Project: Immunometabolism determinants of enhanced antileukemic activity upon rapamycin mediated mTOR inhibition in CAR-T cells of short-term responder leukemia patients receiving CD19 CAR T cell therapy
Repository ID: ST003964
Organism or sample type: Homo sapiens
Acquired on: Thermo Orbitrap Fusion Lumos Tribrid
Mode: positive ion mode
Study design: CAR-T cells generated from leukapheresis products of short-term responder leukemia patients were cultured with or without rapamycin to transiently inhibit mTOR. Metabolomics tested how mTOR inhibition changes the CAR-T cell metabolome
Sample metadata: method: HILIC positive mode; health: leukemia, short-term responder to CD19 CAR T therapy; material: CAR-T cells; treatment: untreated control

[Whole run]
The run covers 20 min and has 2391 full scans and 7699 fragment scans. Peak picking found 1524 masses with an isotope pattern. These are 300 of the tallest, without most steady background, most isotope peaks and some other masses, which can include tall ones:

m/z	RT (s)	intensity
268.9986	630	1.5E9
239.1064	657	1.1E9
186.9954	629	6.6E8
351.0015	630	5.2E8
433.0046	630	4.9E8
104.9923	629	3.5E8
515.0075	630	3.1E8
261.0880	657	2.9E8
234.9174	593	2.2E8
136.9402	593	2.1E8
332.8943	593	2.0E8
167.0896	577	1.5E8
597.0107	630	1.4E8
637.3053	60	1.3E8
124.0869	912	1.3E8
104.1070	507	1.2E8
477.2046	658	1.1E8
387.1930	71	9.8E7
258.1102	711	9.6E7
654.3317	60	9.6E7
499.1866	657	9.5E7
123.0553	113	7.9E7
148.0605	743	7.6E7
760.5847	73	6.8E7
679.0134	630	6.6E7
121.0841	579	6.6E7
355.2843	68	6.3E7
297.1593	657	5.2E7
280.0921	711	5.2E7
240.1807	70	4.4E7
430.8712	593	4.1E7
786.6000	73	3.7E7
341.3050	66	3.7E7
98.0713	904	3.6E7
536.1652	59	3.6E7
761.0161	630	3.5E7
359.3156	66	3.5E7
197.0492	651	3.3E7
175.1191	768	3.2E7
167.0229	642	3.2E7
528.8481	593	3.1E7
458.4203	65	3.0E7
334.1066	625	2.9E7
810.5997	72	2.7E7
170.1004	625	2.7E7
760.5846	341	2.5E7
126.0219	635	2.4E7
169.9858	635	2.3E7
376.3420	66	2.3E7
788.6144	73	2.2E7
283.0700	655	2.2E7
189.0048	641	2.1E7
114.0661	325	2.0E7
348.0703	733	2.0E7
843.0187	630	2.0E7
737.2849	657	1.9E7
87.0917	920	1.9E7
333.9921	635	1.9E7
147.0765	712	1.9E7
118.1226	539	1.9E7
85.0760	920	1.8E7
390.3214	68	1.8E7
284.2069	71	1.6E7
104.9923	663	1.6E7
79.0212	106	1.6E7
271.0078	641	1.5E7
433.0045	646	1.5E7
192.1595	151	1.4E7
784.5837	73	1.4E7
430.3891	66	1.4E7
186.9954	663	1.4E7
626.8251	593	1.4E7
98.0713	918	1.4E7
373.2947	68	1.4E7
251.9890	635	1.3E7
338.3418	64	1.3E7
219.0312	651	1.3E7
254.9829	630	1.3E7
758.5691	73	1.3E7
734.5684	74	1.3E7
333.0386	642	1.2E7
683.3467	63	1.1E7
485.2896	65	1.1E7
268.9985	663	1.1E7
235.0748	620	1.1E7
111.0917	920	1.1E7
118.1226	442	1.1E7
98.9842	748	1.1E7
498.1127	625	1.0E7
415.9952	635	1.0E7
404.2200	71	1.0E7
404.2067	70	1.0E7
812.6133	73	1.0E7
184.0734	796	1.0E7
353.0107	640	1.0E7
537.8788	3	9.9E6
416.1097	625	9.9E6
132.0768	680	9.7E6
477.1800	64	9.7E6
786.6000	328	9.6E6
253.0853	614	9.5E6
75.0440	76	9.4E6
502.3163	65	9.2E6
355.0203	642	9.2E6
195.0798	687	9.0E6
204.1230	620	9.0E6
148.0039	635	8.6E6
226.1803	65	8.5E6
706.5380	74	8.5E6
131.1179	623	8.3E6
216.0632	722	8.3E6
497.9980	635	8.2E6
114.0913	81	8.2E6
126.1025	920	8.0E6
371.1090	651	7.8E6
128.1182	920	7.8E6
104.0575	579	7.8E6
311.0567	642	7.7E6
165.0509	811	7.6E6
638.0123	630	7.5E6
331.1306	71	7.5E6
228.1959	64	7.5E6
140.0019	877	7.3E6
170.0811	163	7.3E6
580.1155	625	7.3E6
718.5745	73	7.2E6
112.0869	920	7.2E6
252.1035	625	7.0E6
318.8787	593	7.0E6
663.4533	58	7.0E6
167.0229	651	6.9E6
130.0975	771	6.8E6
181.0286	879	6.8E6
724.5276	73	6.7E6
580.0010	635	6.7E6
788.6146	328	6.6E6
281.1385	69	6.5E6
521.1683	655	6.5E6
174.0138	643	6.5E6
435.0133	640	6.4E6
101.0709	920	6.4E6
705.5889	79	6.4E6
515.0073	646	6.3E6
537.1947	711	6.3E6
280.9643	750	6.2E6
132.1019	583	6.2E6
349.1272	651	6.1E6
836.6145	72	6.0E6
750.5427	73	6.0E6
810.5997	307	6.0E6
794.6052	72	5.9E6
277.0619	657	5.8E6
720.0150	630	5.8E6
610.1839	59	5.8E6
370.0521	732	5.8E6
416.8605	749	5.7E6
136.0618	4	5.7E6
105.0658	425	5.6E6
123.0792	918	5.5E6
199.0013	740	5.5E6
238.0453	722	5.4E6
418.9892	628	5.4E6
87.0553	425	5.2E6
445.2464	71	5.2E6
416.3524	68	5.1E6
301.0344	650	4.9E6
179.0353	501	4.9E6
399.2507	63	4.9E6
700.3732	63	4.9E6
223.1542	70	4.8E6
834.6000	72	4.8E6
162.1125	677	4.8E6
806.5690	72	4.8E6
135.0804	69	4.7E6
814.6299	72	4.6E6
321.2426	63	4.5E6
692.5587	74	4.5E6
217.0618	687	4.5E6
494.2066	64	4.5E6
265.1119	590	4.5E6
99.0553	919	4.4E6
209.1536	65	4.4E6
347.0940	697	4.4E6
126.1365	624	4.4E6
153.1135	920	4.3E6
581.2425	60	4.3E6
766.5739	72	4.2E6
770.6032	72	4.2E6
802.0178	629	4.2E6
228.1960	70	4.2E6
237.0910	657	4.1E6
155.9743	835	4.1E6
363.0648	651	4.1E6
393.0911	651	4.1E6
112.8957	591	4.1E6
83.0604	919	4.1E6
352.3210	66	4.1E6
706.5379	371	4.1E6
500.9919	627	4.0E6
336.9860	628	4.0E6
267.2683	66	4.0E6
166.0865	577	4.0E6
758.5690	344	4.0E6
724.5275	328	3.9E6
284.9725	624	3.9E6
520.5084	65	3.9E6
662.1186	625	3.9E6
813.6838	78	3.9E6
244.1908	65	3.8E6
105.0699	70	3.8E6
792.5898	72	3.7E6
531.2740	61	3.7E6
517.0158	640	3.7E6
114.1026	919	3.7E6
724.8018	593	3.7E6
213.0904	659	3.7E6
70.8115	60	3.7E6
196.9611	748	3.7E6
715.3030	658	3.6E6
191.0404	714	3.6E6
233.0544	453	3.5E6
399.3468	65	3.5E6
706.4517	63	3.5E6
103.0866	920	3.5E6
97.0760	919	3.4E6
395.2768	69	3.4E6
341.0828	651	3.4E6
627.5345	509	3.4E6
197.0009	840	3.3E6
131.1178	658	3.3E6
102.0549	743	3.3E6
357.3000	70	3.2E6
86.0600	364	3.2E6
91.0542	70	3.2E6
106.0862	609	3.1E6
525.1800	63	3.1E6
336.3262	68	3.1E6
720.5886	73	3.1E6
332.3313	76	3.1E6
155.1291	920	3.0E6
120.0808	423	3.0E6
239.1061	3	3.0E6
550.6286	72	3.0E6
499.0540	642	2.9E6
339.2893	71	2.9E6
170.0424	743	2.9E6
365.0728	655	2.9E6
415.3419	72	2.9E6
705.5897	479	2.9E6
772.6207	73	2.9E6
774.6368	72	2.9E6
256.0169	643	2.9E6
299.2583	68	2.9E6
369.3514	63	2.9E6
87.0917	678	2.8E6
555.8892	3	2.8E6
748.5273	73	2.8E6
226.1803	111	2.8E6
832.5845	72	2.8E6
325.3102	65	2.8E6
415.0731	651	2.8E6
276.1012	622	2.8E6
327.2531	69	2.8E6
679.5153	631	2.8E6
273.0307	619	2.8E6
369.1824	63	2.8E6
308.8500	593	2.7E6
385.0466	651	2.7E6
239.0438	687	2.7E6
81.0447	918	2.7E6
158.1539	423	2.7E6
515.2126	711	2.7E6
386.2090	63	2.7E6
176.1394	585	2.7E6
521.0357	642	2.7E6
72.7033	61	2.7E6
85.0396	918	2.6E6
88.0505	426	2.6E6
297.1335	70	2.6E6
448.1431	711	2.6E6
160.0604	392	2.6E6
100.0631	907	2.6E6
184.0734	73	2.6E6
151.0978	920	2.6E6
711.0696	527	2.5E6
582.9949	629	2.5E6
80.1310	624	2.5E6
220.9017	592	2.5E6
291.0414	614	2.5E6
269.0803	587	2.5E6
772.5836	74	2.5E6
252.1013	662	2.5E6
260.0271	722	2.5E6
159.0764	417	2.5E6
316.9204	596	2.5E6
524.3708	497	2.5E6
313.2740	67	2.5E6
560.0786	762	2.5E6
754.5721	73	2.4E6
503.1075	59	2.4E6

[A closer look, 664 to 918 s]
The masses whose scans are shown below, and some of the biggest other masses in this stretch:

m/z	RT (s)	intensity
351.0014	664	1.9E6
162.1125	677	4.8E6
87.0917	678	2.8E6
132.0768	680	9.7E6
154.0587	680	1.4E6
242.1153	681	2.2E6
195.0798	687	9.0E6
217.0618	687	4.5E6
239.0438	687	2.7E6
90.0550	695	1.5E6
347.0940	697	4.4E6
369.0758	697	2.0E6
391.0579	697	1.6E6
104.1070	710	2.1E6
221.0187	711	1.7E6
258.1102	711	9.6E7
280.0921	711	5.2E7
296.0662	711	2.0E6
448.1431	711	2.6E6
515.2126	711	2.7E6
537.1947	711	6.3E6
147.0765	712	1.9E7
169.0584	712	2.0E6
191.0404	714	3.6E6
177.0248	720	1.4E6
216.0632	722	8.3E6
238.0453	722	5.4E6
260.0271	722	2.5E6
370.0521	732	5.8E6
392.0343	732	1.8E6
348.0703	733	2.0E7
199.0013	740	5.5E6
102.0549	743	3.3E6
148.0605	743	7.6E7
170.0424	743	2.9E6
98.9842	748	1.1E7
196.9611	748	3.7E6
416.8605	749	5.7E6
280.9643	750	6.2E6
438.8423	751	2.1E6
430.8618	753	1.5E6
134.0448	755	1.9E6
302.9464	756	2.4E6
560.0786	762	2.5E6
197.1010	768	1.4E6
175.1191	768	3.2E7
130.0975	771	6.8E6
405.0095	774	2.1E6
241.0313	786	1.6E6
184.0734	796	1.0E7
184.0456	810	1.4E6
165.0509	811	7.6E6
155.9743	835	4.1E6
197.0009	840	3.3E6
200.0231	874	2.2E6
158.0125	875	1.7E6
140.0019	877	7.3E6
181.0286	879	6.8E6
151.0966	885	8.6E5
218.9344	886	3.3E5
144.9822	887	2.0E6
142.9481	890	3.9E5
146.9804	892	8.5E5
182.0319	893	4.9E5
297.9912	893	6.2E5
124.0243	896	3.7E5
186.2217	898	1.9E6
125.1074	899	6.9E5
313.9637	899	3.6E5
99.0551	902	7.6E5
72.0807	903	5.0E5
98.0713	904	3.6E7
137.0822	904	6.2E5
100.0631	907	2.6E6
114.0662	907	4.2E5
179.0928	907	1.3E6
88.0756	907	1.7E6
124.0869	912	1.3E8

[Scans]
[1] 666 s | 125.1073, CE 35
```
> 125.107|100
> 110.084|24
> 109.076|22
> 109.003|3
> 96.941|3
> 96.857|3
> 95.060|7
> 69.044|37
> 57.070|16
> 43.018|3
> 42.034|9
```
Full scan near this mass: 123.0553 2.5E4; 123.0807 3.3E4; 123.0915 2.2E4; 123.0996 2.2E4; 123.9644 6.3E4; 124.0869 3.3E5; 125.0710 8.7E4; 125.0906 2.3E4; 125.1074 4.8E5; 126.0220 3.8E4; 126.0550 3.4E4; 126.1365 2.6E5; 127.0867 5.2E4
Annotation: Ion formula C7H13N2+; adduct and structure open. (p = 1.00) Likely class: Azoles.

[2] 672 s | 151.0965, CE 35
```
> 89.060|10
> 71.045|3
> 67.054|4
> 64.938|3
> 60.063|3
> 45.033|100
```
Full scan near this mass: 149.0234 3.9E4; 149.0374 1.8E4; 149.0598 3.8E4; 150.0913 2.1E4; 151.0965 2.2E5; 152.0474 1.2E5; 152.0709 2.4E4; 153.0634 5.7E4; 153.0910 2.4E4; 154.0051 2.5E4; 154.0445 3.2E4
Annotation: Tentatively Triethylene glycol, OCCOCCOCCO (C6H14O4, [M+H]+). (p = 0.56). Likely class: Organooxygen compounds.
Chance of each structure for C6H14O4 [M+H]+:
Triethylene glycol, OCCOCCOCCO, p=0.56
not listed, p=0.44

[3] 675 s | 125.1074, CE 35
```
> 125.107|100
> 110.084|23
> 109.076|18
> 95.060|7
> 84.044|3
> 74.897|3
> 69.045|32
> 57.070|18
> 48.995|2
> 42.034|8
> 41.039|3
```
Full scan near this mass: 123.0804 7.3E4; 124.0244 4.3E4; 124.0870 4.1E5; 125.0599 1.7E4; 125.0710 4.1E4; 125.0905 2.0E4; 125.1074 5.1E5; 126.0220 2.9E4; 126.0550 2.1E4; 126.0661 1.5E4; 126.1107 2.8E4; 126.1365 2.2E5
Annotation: Ion formula C7H13N2+; adduct and structure open. (p = 1.00) Likely class: Azoles.

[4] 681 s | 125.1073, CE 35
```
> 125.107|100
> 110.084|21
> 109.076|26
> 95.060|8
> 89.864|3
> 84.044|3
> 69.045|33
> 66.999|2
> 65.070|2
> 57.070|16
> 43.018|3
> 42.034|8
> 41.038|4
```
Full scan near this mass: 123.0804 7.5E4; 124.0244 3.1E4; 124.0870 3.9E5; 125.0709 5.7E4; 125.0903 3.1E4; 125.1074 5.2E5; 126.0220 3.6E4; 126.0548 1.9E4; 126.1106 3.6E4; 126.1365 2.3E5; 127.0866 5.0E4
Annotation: Ion formula C7H13N2+; adduct and structure open. (p = 1.00) Likely class: Azoles.

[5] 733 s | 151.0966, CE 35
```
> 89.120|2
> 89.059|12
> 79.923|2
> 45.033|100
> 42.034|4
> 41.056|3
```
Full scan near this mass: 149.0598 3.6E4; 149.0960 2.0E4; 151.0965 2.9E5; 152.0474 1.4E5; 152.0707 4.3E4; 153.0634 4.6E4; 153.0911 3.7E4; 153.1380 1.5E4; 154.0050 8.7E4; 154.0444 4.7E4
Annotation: Tentatively Triethylene glycol, OCCOCCOCCO (C6H14O4, [M+H]+). (p = 0.56). Likely class: Organooxygen compounds.
Chance of each structure for C6H14O4 [M+H]+:
Triethylene glycol, OCCOCCOCCO, p=0.56
not listed, p=0.44

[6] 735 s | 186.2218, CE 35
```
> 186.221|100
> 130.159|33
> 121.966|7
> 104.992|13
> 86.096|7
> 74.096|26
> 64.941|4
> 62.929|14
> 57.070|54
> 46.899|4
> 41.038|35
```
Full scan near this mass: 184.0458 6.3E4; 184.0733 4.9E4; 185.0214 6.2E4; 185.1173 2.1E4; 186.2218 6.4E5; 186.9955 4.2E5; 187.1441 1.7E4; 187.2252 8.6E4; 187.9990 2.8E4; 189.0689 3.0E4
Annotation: Ion formula C12H28N+; adduct and structure open. (p = 1.00) Likely class: Organonitrogen compounds.

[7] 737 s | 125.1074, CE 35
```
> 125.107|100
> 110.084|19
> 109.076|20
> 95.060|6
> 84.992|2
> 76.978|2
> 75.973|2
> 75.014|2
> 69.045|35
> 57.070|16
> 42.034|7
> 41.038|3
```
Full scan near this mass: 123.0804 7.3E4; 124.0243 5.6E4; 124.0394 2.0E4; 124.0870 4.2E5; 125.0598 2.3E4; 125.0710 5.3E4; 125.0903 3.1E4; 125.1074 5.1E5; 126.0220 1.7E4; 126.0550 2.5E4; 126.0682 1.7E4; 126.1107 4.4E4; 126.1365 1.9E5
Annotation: Ion formula C7H13N2+; adduct and structure open. (p = 1.00) Likely class: Azoles.

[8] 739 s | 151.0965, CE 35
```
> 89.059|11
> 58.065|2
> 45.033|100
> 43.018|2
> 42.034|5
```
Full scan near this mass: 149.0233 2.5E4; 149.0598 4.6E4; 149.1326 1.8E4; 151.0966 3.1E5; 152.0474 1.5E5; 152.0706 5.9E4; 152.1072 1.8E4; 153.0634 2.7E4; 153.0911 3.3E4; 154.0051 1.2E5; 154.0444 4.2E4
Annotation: Tentatively Triethylene glycol, OCCOCCOCCO (C6H14O4, [M+H]+). (p = 0.56). Likely class: Organooxygen compounds.
Chance of each structure for C6H14O4 [M+H]+:
Triethylene glycol, OCCOCCOCCO, p=0.56
not listed, p=0.44

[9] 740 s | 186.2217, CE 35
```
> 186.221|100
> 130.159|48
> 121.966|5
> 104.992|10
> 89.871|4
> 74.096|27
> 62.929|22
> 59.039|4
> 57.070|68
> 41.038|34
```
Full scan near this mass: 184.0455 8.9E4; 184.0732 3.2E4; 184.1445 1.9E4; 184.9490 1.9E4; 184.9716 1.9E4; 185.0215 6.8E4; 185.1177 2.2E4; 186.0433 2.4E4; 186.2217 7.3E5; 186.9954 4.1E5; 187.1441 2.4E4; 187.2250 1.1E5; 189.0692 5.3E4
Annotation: Ion formula C12H28N+; adduct and structure open. (p = 1.00) Likely class: Organonitrogen compounds.

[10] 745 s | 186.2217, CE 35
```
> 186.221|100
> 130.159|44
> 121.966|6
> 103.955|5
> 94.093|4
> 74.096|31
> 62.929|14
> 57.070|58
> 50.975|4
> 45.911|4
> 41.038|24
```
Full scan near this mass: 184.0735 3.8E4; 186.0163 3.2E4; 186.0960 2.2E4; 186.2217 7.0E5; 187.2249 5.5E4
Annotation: Ion formula C12H28N+; adduct and structure open. (p = 1.00) Likely class: Organonitrogen compounds.

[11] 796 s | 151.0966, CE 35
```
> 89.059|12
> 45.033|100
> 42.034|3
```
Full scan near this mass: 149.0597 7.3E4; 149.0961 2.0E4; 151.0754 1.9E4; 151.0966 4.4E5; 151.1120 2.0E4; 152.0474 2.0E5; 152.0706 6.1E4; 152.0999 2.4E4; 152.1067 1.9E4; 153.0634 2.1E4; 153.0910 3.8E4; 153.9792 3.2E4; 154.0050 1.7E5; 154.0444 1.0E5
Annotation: Tentatively Triethylene glycol, OCCOCCOCCO (C6H14O4, [M+H]+). (p = 0.56).
Chance of each structure for C6H14O4 [M+H]+:
Triethylene glycol, OCCOCCOCCO, p=0.56
not listed, p=0.44

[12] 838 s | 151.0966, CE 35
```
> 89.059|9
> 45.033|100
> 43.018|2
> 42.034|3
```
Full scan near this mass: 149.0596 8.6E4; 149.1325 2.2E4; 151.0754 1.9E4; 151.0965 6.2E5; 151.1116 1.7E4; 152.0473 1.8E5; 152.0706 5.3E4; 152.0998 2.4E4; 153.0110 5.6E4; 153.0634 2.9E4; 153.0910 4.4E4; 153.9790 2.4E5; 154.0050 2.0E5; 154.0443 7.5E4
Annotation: Tentatively Triethylene glycol, OCCOCCOCCO (C6H14O4, [M+H]+). (p = 0.56). Likely class: Organooxygen compounds.
Chance of each structure for C6H14O4 [M+H]+:
Triethylene glycol, OCCOCCOCCO, p=0.56
not listed, p=0.44

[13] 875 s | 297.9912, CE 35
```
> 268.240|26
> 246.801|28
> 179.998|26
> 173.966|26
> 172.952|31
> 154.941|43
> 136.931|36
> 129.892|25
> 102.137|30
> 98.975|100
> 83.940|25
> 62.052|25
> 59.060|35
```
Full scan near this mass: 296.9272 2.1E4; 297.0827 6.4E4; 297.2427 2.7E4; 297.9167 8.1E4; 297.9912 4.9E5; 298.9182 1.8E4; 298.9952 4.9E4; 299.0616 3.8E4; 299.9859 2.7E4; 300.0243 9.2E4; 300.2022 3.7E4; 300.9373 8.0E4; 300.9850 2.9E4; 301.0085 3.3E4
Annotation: Reads as inorganic or metal-containing ion. (p = 0.65)

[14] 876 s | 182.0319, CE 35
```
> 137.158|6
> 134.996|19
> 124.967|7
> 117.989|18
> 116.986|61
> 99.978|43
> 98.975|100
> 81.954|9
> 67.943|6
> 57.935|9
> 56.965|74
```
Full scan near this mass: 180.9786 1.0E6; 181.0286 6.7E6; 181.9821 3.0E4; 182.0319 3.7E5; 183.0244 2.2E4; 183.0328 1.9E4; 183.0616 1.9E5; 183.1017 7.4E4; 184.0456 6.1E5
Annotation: Reads as inorganic or metal-containing ion. (p = 0.80)

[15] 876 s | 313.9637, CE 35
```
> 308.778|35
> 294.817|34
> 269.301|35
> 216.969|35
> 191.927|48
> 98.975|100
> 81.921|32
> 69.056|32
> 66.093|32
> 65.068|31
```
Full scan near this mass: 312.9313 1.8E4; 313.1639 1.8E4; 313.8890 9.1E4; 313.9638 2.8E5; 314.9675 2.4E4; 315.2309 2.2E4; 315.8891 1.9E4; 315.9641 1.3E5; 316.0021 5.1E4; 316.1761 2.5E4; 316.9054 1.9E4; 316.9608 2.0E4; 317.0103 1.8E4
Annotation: Reads as inorganic or metal-containing ion. (p = 0.65)

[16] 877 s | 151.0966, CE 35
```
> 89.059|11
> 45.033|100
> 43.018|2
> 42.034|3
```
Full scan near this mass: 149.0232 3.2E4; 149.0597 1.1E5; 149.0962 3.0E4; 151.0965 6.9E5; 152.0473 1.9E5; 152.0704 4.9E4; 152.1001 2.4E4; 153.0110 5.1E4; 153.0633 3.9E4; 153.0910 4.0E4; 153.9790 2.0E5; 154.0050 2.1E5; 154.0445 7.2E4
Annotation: Tentatively Triethylene glycol, OCCOCCOCCO (C6H14O4, [M+H]+). (p = 0.56). Likely class: Organooxygen compounds.
Chance of each structure for C6H14O4 [M+H]+:
Triethylene glycol, OCCOCCOCCO, p=0.56
not listed, p=0.44

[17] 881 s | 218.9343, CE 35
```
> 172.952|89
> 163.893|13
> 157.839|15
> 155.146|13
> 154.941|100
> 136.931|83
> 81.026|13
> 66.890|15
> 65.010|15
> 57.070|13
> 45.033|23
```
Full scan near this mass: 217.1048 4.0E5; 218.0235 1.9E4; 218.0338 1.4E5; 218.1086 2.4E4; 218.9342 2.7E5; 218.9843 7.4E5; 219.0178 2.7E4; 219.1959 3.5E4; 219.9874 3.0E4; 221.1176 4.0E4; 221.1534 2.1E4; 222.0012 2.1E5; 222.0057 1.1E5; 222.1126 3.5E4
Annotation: Reads as inorganic or metal-containing ion. (p = 0.80) The spectrum may be mixed.

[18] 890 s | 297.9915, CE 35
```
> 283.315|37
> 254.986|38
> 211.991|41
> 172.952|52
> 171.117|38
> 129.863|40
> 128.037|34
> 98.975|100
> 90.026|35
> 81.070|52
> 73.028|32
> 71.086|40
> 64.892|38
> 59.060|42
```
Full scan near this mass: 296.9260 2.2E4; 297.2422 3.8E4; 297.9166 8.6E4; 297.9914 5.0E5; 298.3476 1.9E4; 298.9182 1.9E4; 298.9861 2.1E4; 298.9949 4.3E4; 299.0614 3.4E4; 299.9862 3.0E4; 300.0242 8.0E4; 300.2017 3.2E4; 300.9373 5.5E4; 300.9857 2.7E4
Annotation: Reads as inorganic or metal-containing ion. This scan alone may not settle the call. (p = 0.78)

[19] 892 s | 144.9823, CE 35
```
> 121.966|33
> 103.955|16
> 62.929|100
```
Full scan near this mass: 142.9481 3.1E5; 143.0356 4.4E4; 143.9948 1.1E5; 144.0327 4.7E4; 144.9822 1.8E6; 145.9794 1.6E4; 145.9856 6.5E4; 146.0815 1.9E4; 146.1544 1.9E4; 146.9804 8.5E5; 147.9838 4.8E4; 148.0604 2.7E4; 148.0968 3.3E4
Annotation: Reads as inorganic or metal-containing ion. (p = 0.80)

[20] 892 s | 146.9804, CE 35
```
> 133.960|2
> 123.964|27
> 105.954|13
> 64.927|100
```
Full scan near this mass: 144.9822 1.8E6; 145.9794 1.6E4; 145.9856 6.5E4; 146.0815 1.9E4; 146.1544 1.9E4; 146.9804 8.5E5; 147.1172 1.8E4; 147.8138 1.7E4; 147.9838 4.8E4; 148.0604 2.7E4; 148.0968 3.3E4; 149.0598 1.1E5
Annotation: Reads as inorganic or metal-containing ion. (p = 0.80)

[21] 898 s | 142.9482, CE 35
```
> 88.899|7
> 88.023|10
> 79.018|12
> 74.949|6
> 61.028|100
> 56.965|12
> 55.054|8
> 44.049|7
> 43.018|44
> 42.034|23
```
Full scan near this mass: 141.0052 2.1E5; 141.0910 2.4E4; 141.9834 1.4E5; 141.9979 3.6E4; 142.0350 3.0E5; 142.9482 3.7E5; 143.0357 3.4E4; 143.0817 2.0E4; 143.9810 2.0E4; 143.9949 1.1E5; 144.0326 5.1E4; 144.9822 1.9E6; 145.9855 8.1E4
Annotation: Formula: undetermined. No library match.

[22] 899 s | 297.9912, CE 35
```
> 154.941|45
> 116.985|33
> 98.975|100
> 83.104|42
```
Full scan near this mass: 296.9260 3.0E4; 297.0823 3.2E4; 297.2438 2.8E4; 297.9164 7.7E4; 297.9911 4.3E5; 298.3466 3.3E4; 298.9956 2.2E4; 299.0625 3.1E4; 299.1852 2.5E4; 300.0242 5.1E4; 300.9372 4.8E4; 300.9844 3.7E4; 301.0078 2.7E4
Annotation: Reads as inorganic or metal-containing ion. (p = 0.65)

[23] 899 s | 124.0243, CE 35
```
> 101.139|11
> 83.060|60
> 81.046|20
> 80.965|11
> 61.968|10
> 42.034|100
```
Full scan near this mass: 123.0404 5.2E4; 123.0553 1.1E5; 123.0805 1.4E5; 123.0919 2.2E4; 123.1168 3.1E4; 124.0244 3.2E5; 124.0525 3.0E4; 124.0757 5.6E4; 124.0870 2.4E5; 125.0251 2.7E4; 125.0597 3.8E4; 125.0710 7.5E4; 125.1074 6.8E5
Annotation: Formula: undetermined. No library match. The spectrum may be mixed.

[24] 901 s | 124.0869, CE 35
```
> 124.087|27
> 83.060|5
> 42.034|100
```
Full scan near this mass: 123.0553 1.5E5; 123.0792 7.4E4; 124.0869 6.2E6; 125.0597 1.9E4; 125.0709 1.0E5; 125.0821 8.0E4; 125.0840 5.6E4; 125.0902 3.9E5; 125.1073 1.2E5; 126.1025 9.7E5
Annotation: Ion C6H10N3+, likely [M+H]+ of C6H9N3; structure open. (p = 0.79)

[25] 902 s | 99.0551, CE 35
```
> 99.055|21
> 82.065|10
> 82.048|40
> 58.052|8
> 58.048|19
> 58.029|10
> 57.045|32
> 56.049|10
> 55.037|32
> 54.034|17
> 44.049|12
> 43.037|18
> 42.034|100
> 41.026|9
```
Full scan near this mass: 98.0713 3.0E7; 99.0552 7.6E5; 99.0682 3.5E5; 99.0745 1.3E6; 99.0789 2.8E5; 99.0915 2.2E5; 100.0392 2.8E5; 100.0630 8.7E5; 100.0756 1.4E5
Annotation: Mass differences fit C2H2O to 57.045. Ion C4H7N2O+, likely [M+H]+ of C4H6N2O; structure open. (p = 0.82) The spectrum may be mixed.

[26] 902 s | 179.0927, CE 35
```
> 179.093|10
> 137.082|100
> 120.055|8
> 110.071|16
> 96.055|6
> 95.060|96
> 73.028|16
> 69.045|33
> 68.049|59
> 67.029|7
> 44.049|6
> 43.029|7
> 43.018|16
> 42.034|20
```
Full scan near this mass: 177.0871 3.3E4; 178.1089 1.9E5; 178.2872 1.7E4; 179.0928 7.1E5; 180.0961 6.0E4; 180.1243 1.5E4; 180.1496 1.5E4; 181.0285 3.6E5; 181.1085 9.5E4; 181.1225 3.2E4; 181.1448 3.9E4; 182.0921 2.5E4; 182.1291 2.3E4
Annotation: Mass differences fit C2H2O to 137.082. Ion C8H11N4O+, likely [M+H]+ of C8H10N4O; structure open. (p = 0.85)

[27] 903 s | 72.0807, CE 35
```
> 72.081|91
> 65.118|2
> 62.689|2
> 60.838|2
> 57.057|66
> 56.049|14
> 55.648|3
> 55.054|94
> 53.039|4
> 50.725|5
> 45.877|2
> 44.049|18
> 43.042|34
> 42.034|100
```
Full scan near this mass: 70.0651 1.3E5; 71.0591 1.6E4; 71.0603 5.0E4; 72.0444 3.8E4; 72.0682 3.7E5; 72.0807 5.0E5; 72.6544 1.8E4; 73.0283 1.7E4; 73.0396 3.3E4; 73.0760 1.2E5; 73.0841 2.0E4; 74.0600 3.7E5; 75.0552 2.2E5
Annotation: Mass differences fit NH3 to 55.054, C2H4 to 44.049. Ion C4H10N+, likely [M+H]+ of C4H9N; structure open. (p = 0.95)

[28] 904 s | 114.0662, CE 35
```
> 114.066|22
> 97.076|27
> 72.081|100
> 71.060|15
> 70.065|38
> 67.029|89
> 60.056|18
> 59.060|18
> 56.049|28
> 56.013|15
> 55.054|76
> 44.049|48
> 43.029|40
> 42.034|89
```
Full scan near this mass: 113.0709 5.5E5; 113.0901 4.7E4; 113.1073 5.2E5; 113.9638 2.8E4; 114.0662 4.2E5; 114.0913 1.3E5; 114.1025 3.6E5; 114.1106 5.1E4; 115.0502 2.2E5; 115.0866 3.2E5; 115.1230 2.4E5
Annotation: Ion C4H8N3O+, likely [M+H]+ of C4H7N3O; structure open. (p = 0.78) The spectrum may be mixed.

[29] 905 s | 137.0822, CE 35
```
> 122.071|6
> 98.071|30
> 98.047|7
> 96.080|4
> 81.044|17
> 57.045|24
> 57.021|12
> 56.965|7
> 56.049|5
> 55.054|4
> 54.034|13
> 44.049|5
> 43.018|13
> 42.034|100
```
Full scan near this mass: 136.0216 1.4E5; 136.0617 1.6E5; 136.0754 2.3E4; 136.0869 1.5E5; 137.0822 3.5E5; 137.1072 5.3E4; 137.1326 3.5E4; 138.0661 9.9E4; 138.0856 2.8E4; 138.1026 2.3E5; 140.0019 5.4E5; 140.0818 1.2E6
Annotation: Elutes with scan 26, which has this ion among its fragments, so it may be a piece formed before the scan. Going by this scan only: Tentative composition C6H9N4+. (p = 0.62)

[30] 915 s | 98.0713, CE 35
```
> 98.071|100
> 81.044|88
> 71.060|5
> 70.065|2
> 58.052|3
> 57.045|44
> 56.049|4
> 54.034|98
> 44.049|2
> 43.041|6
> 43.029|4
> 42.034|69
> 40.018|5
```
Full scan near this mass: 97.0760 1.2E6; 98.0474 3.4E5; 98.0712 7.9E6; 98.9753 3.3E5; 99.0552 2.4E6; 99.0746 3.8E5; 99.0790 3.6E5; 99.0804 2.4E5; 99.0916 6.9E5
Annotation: Ion formula C4H8N3+; adduct and structure open. (p = 1.00)

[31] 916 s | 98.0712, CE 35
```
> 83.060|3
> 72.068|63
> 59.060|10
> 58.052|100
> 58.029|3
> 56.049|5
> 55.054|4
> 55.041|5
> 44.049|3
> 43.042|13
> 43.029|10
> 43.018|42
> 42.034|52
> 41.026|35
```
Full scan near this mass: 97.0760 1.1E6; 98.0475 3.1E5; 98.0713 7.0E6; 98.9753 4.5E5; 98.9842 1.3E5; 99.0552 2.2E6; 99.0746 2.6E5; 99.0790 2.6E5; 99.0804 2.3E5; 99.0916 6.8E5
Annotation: Ion formula C4H8N3+; adduct and structure open. (p = 0.94)

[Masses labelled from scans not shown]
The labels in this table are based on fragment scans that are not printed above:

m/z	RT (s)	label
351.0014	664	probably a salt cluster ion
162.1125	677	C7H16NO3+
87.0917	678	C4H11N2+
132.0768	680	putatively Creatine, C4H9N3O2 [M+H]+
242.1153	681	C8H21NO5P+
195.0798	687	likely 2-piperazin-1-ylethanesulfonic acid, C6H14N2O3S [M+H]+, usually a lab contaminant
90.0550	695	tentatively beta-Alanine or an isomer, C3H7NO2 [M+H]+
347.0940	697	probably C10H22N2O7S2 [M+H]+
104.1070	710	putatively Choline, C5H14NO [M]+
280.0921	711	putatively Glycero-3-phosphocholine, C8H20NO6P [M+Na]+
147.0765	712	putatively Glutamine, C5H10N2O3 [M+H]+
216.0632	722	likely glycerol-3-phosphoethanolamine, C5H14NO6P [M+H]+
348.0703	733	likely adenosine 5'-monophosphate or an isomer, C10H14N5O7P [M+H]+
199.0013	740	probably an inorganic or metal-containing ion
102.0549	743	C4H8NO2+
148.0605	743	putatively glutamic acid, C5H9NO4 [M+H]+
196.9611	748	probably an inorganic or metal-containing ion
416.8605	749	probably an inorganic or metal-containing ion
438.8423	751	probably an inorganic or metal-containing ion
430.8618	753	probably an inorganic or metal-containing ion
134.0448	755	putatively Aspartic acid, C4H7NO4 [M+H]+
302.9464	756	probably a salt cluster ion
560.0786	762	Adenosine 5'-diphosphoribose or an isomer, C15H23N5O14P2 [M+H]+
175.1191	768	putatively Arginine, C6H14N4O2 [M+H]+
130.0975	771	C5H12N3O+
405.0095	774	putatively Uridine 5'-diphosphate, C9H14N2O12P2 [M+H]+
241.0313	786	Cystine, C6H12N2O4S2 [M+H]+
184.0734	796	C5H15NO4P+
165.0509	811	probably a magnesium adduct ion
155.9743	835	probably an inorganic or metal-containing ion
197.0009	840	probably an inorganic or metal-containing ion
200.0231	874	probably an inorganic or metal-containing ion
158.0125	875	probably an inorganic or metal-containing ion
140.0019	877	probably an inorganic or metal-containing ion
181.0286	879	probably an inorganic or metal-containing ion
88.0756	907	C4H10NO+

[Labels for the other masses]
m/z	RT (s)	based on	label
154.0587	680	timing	probably [M+Na]+ of the molecule that gives 132.0768 (putatively Creatine)
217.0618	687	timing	probably [M+Na]+ of the molecule that gives 195.0798 (likely 2-piperazin-1-ylethanesulfonic acid), usually a lab contaminant
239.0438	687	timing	probably [M+2Na-H]+ of the molecule that gives 195.0798 (likely 2-piperazin-1-ylethanesulfonic acid), usually a lab contaminant
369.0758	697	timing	probably [M+Na]+ of the molecule that gives 347.0940 (C10H22N2O7S2)
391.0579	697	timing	probably [M+2Na-H]+ of the molecule that gives 347.0940 (C10H22N2O7S2)
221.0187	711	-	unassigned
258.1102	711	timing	probably [M+H]+ of the molecule that gives 280.0921 (putatively Glycero-3-phosphocholine)
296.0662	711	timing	probably [M+K]+ of the molecule that gives 280.0921 (putatively Glycero-3-phosphocholine)
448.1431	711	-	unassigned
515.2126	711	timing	probably [2M+H]+ of the molecule that gives 280.0921 (putatively Glycero-3-phosphocholine)
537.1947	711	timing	probably [2M+Na]+ of the molecule that gives 280.0921 (putatively Glycero-3-phosphocholine)
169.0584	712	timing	probably [M+Na]+ of the molecule that gives 147.0765 (putatively Glutamine)
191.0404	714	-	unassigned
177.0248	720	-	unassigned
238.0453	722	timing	probably [M+Na]+ of the molecule that gives 216.0632 (likely glycerol-3-phosphoethanolamine)
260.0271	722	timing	probably [M+2Na-H]+ of the molecule that gives 216.0632 (likely glycerol-3-phosphoethanolamine)
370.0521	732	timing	probably [M+Na]+ of the molecule that gives 348.0703 (likely adenosine 5'-monophosphate or an isomer)
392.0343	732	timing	probably [M+2Na-H]+ of the molecule that gives 348.0703 (likely adenosine 5'-monophosphate or an isomer)
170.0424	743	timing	probably [M+Na]+ of the molecule that gives 148.0605 (putatively glutamic acid)
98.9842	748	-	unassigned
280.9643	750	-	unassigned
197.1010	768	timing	probably [M+Na]+ of the molecule that gives 175.1191 (putatively Arginine)
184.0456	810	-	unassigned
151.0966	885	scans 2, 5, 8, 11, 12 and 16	tentatively Triethylene glycol, C6H14O4 [M+H]+, usually a lab contaminant
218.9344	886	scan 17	probably an inorganic or metal-containing ion
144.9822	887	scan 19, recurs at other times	probably an inorganic or metal-containing ion (perhaps background, or a peak's tail)
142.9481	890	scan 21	unassigned
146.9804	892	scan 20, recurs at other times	probably an inorganic or metal-containing ion (perhaps background, or a peak's tail)
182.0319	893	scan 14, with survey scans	probably an isotope peak of 181.0286
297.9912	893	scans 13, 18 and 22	probably an inorganic or metal-containing ion
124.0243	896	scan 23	unassigned
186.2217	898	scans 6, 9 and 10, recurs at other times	C12H28N+ (perhaps background, or a peak's tail)
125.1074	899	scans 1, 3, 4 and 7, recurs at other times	C7H13N2+ (perhaps background, or a peak's tail)
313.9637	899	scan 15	probably an inorganic or metal-containing ion
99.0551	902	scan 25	probably C4H6N2O [M+H]+ (the spectrum may be mixed)
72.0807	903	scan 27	probably C4H9N [M+H]+
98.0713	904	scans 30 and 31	C4H8N3+
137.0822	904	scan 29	tentatively C6H9N4+
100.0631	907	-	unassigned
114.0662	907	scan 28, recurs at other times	probably C4H7N3O [M+H]+ (the spectrum may be mixed) (perhaps background, or a peak's tail)
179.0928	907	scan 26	probably C8H10N4O [M+H]+
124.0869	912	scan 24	probably C6H9N3 [M+H]+

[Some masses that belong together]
- At 680 s, 2 masses probably come from one molecule, putatively Creatine (C4H9N3O2): 132.0768 [M+H]+ and 154.0587 [M+Na]+.
- At 687 s, 3 masses probably come from one molecule, likely 2-piperazin-1-ylethanesulfonic acid (C6H14N2O3S), usually a lab contaminant: 195.0798 [M+H]+, 217.0618 [M+Na]+ and 239.0438 [M+2Na-H]+.
- At 697 s, 3 masses probably come from one molecule, C10H22N2O7S2: 347.0940 [M+H]+, 369.0758 [M+Na]+ and 391.0579 [M+2Na-H]+.
- At 711 s, 5 masses probably come from one molecule, putatively Glycero-3-phosphocholine (C8H20NO6P): 280.0921 [M+Na]+, 258.1102 [M+H]+, 296.0662 [M+K]+, 515.2126 [2M+H]+ and 537.1947 [2M+Na]+.
- At 712 s, 2 masses probably come from one molecule, putatively Glutamine (C5H10N2O3): 147.0765 [M+H]+ and 169.0584 [M+Na]+.
- At 722 s, 3 masses probably come from one molecule, likely glycerol-3-phosphoethanolamine (C5H14NO6P): 216.0632 [M+H]+, 238.0453 [M+Na]+ and 260.0271 [M+2Na-H]+.
- At 733 s, 3 masses probably come from one molecule, likely adenosine 5'-monophosphate or an isomer (C10H14N5O7P): 348.0703 [M+H]+, 370.0521 [M+Na]+ and 392.0343 [M+2Na-H]+.
- At 743 s, 2 masses probably come from one molecule, putatively glutamic acid (C5H9NO4): 148.0605 [M+H]+ and 170.0424 [M+Na]+.
- At 768 s, 2 masses probably come from one molecule, putatively Arginine (C6H14N4O2): 175.1191 [M+H]+ and 197.1010 [M+Na]+.